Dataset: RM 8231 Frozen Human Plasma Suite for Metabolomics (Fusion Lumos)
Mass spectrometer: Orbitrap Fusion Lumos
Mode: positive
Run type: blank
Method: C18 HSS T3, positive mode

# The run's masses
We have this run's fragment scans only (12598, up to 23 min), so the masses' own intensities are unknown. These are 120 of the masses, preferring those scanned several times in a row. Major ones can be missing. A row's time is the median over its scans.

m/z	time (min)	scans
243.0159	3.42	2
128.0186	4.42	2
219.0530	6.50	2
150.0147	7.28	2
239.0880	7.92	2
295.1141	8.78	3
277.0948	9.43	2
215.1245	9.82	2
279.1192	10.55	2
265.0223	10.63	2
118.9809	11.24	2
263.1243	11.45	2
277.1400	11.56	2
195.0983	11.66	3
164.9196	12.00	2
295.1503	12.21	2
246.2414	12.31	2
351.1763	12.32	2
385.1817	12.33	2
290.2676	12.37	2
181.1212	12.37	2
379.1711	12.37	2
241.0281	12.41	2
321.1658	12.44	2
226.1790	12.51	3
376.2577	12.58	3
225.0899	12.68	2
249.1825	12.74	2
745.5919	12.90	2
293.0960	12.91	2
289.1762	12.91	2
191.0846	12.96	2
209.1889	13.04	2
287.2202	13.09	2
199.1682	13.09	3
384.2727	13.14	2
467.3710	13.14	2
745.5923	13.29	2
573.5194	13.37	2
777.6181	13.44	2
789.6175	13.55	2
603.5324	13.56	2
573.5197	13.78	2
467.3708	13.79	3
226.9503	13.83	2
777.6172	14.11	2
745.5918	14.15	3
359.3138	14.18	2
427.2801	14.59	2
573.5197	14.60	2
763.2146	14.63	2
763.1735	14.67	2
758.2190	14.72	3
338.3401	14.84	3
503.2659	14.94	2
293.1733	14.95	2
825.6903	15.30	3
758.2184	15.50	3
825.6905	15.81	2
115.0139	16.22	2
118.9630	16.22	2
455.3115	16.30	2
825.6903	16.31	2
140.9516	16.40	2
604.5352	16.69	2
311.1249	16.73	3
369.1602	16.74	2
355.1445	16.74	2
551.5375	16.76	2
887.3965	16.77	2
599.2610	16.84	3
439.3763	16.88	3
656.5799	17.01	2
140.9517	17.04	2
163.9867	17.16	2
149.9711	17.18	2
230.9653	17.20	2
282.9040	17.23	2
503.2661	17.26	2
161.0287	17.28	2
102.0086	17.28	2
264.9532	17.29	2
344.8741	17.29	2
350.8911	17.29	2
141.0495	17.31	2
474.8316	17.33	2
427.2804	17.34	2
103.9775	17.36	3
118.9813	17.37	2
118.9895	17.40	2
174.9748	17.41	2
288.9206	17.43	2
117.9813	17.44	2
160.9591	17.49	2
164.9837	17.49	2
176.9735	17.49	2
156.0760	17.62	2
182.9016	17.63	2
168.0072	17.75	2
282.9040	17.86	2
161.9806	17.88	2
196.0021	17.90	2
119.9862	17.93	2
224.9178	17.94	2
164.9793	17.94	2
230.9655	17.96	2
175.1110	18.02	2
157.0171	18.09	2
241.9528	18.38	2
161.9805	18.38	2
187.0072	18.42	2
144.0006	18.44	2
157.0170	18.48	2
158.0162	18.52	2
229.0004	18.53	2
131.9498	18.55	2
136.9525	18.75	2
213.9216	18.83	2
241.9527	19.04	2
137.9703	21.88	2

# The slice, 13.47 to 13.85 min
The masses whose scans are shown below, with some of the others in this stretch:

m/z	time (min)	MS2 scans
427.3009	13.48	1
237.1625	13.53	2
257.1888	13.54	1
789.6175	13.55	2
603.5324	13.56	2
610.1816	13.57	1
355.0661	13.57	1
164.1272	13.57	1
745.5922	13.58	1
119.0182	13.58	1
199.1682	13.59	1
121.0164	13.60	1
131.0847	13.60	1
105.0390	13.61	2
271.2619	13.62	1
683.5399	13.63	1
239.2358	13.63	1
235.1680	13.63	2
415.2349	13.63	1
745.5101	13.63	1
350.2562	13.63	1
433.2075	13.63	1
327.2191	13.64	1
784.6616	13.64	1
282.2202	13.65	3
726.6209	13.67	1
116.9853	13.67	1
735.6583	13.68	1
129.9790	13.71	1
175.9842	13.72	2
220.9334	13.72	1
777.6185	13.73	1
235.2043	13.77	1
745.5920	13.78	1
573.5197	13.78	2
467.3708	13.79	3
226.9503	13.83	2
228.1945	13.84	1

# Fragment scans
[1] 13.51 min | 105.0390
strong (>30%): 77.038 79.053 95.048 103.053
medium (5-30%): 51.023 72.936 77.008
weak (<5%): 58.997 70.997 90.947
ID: No confident formula. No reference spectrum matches.

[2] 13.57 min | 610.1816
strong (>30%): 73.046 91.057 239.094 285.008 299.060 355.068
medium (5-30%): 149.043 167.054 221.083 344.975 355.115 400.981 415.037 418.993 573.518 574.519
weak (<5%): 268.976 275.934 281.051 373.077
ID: Likely siloxane background ion. (p = 0.95)

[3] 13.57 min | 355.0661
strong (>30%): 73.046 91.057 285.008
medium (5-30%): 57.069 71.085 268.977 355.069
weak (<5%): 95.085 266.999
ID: Likely siloxane background ion. (p = 0.95)

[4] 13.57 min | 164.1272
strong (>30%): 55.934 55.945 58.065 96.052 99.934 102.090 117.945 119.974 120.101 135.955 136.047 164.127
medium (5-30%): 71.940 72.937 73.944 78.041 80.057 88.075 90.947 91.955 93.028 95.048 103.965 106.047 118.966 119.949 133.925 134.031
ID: Ion C7H18NO3+, likely [M]+ of C7H18NO3; structure open. Some main peaks are unassigned, so the spectrum may be mixed.

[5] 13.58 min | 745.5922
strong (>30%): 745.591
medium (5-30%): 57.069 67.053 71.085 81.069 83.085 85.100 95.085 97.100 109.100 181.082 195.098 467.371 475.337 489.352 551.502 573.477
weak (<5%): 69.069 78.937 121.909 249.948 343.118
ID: Ion formula probably C44H82NaO7+.
Fragment ions: 57.069 = C4H9+; 67.053 = C5H7+; 69.069 = C5H9+; 71.085 = C5H11+; 81.069 = C6H9+; 83.085 = C6H11+; 85.100 = C6H13+; 95.085 = C7H11+; 97.100 = C7H13+; 109.100 = C8H13+; 181.082 = C8H14NaO3+; 195.098 = C9H16NaO3+; 467.371 = C28H51O5+; 475.337 = C27H48NaO5+; 489.352 = C28H50NaO5+; 745.591 = C44H82NaO7+ precursor

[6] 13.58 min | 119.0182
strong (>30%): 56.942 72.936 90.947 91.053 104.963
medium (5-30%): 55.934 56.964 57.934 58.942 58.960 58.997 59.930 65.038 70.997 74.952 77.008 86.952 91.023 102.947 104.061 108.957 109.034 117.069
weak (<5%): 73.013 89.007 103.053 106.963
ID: Precursor loses CO to 91.023. No confident formula. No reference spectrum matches.

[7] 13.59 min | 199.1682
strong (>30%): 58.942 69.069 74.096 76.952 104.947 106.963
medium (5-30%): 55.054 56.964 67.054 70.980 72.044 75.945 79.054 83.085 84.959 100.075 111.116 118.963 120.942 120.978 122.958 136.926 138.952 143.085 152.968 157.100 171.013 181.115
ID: Ion C12H23O2+, likely [M+H]+ of C12H22O2; structure open. Some main peaks are unassigned, so the spectrum may be mixed.

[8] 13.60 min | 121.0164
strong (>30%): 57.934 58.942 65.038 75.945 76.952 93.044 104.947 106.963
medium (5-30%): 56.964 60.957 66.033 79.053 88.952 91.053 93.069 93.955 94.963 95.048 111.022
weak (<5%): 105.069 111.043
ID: Likely inorganic or metal-containing ion. (p = 0.80)

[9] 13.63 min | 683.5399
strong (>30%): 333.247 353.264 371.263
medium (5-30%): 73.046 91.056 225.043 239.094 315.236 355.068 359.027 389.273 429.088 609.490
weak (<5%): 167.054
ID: Ion formula C38H76NaO8+; adduct and structure open. Some main peaks are unassigned, so the spectrum may be mixed.

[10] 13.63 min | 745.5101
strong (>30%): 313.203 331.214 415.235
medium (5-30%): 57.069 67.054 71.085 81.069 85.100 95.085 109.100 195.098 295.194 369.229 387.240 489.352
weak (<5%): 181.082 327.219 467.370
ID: Fragments with one fitting formula: 109.100 C8H13+, 95.085 C7H11+, 85.100 C6H13+, 81.069 C6H9+, 71.085 C5H11+, 67.054 C5H7+, 57.069 C4H9+. No confident formula. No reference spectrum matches.

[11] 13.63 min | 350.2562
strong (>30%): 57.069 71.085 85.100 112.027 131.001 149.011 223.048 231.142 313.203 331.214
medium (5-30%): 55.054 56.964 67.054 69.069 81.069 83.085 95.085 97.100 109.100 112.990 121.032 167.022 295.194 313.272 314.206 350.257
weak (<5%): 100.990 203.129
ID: Fragments with one fitting formula: 109.100 C8H13+, 97.100 C7H13+, 95.085 C7H11+, 85.100 C6H13+, 83.085 C6H11+, 81.069 C6H9+, 71.085 C5H11+, 69.069 C5H9+, 67.054 C5H7+, 57.069 C4H9+, 55.054 C4H7+. No confident formula. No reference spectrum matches.

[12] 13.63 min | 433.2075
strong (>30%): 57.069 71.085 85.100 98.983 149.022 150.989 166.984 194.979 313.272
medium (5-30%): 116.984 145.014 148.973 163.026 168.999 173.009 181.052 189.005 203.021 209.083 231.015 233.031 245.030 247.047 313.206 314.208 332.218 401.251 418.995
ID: Fragments with one fitting formula: 85.100 C6H13+, 71.085 C5H11+, 57.069 C4H9+. No confident formula. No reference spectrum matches.

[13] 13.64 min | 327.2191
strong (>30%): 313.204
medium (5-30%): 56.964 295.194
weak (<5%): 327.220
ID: Tentative formulas, best first: C16H31N4OS+, score 0.23. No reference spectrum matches.

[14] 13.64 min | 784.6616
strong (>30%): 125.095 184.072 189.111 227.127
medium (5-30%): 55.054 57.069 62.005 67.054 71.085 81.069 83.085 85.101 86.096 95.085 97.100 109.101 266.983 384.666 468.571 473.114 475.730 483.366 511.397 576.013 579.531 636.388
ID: Fragments with one fitting formula: 125.095 C8H13O+, 109.101 C8H13+, 97.100 C7H13+, 95.085 C7H11+, 86.096 C5H12N+, 85.101 C6H13+, 83.085 C6H11+, 81.069 C6H9+, 71.085 C5H11+, 67.054 C5H7+, 57.069 C4H9+, 55.054 C4H7+. No confident formula. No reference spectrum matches.

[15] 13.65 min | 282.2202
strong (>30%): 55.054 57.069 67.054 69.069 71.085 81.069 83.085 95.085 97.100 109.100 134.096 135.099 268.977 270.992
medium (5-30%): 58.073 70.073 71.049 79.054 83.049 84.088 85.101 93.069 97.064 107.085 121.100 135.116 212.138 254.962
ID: Ion formula probably C20H28N+. (p = 0.81).
Fragment ions: 55.054 = C4H7+; 57.069 = C4H9+; 67.054 = C5H7+; 69.069 = C5H9+; 71.085 = C5H11+; 79.054 = C6H7+; 81.069 = C6H9+; 83.085 = C6H11+; 85.101 = C6H13+; 93.069 = C7H9+; 95.085 = C7H11+; 97.100 = C7H13+; 107.085 = C8H11+; 109.100 = C8H13+; 121.100 = C9H13+; 134.096 = C9H12N+; 135.116 = C10H15+

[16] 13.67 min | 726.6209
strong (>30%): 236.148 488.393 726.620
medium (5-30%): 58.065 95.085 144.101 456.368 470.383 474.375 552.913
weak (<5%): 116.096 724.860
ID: DGTS 33:0, C43H83NO7, [M+H]+; DGTS or DGTA betaine lipid by its class-specific fragments.
Fragment ions: 58.065 = C3H8N+; 95.085 = C7H11+; 144.101 = C7H14NO2+; 236.148 = C10H22NO5+; 474.375 = C26H52NO6+; 488.393 = C27H54NO6+; 726.620 = C43H84NO7+ precursor

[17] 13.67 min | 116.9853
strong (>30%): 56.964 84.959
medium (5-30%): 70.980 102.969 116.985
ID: Likely inorganic or metal-containing ion. (p = 0.80)

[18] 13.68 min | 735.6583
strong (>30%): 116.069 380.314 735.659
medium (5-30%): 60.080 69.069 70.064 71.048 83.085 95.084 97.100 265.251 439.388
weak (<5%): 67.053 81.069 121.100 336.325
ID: Fragments with one fitting formula: 116.069 C5H10NO2+, 97.100 C7H13+, 95.084 C7H11+, 83.085 C6H11+, 70.064 C4H8N+, 69.069 C5H9+, 60.080 C3H10N+. Often a marker: 70.064 (proline immonium); isomers are possible. Tentative formulas, best first: C45H87N2O5+, score 0.37. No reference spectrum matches.

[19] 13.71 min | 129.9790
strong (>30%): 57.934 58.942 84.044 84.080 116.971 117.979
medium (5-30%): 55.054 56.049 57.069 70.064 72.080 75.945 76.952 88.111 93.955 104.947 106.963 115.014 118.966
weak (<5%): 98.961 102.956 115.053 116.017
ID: Likely nickel adduct ion: NiC3H6NO+. (p = 0.87)

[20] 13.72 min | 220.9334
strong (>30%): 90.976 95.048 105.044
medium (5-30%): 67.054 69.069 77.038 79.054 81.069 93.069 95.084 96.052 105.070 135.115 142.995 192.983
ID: No confident formula. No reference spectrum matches.

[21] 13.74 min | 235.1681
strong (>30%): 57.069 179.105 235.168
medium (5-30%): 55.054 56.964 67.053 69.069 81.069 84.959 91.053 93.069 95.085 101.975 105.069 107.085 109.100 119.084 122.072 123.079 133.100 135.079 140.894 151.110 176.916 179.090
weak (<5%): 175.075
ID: [M+H]+ of C15H22O2; a weak lead is 3,5-Ditert-butyl-4-hydroxybenzaldehyde, CC(C)(C)c1cc(C=O)cc(C(C)(C)C)c1O or something close to it. (p = 0.52).
Fragment ions: 55.054 = C4H7+; 57.069 = C4H9+; 67.053 = C5H7+; 69.069 = C5H9+; 81.069 = C6H9+; 91.053 = C7H7+; 93.069 = C7H9+; 95.085 = C7H11+; 105.069 = C8H9+; 107.085 = C8H11+; 109.100 = C8H13+; 119.084 = C9H11+; 123.079 = C8H11O+; 133.100 = C10H13+; 135.079 = C9H11O+; 151.110 = C10H15O+ (C5H8O lost); 179.105 = C11H15O2+ (C4H8 lost); 235.168 = C15H23O2+ precursor
Structure candidates for C15H22O2 [M+H]+, most likely first: 3,5-Ditert-butyl-4-hydroxybenzaldehyde, CC(C)(C)c1cc(C=O)cc(C(C)(C)C)c1O: 26%; 3,5-Di-tert-butylsalicylaldehyde, CC(C)(C)c1cc(C=O)c(O)c(C(C)(C)C)c1: 12%; not listed: 62%

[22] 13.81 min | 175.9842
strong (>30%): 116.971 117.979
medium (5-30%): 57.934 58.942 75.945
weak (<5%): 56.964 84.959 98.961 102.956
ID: Likely inorganic or metal-containing ion. (p = 0.80)

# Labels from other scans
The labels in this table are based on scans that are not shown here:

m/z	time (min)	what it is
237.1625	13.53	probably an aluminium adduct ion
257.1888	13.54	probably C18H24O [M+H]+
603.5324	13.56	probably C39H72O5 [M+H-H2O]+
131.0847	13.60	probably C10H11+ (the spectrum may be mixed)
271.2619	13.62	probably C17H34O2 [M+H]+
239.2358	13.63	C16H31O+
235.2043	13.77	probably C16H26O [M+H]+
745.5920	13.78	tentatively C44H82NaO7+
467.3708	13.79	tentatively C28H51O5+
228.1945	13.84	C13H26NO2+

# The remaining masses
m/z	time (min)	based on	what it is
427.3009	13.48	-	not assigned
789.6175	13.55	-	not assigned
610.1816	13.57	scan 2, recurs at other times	probably a siloxane background ion (perhaps background, or a peak's tail)
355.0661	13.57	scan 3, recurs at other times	probably a siloxane background ion (perhaps background, or a peak's tail)
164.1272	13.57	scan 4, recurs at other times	probably C7H18NO3 [M]+ (the spectrum may be mixed) (perhaps background, or a peak's tail)
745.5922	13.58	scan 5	tentatively C44H82NaO7+
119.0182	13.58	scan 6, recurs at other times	not assigned (perhaps background, or a peak's tail)
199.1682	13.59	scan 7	probably C12H22O2 [M+H]+ (the spectrum may be mixed)
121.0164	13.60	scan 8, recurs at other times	probably an inorganic or metal-containing ion (perhaps background, or a peak's tail)
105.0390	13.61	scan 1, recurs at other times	not assigned (perhaps background, or a peak's tail)
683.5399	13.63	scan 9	probably C38H76NaO8+ (the spectrum may be mixed)
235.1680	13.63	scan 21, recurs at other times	tentatively 3,5-Ditert-butyl-4-hydroxybenzaldehyde or an isomer, C15H22O2 [M+H]+, usually a lab contaminant (perhaps background, or a peak's tail)
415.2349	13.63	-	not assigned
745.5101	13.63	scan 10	not assigned
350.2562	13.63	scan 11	not assigned
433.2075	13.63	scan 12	not assigned
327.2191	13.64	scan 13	not assigned
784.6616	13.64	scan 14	not assigned
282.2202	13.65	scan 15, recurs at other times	tentatively C20H28N+ (perhaps background, or a peak's tail)
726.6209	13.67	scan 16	DGTS 33:0, C43H83NO7 [M+H]+
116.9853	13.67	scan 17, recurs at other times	probably an inorganic or metal-containing ion (perhaps background, or a peak's tail)
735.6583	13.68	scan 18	not assigned
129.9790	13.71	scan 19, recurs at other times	probably a nickel adduct ion (perhaps background, or a peak's tail)
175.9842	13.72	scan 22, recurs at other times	probably an inorganic or metal-containing ion (perhaps background, or a peak's tail)
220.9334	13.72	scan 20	not assigned
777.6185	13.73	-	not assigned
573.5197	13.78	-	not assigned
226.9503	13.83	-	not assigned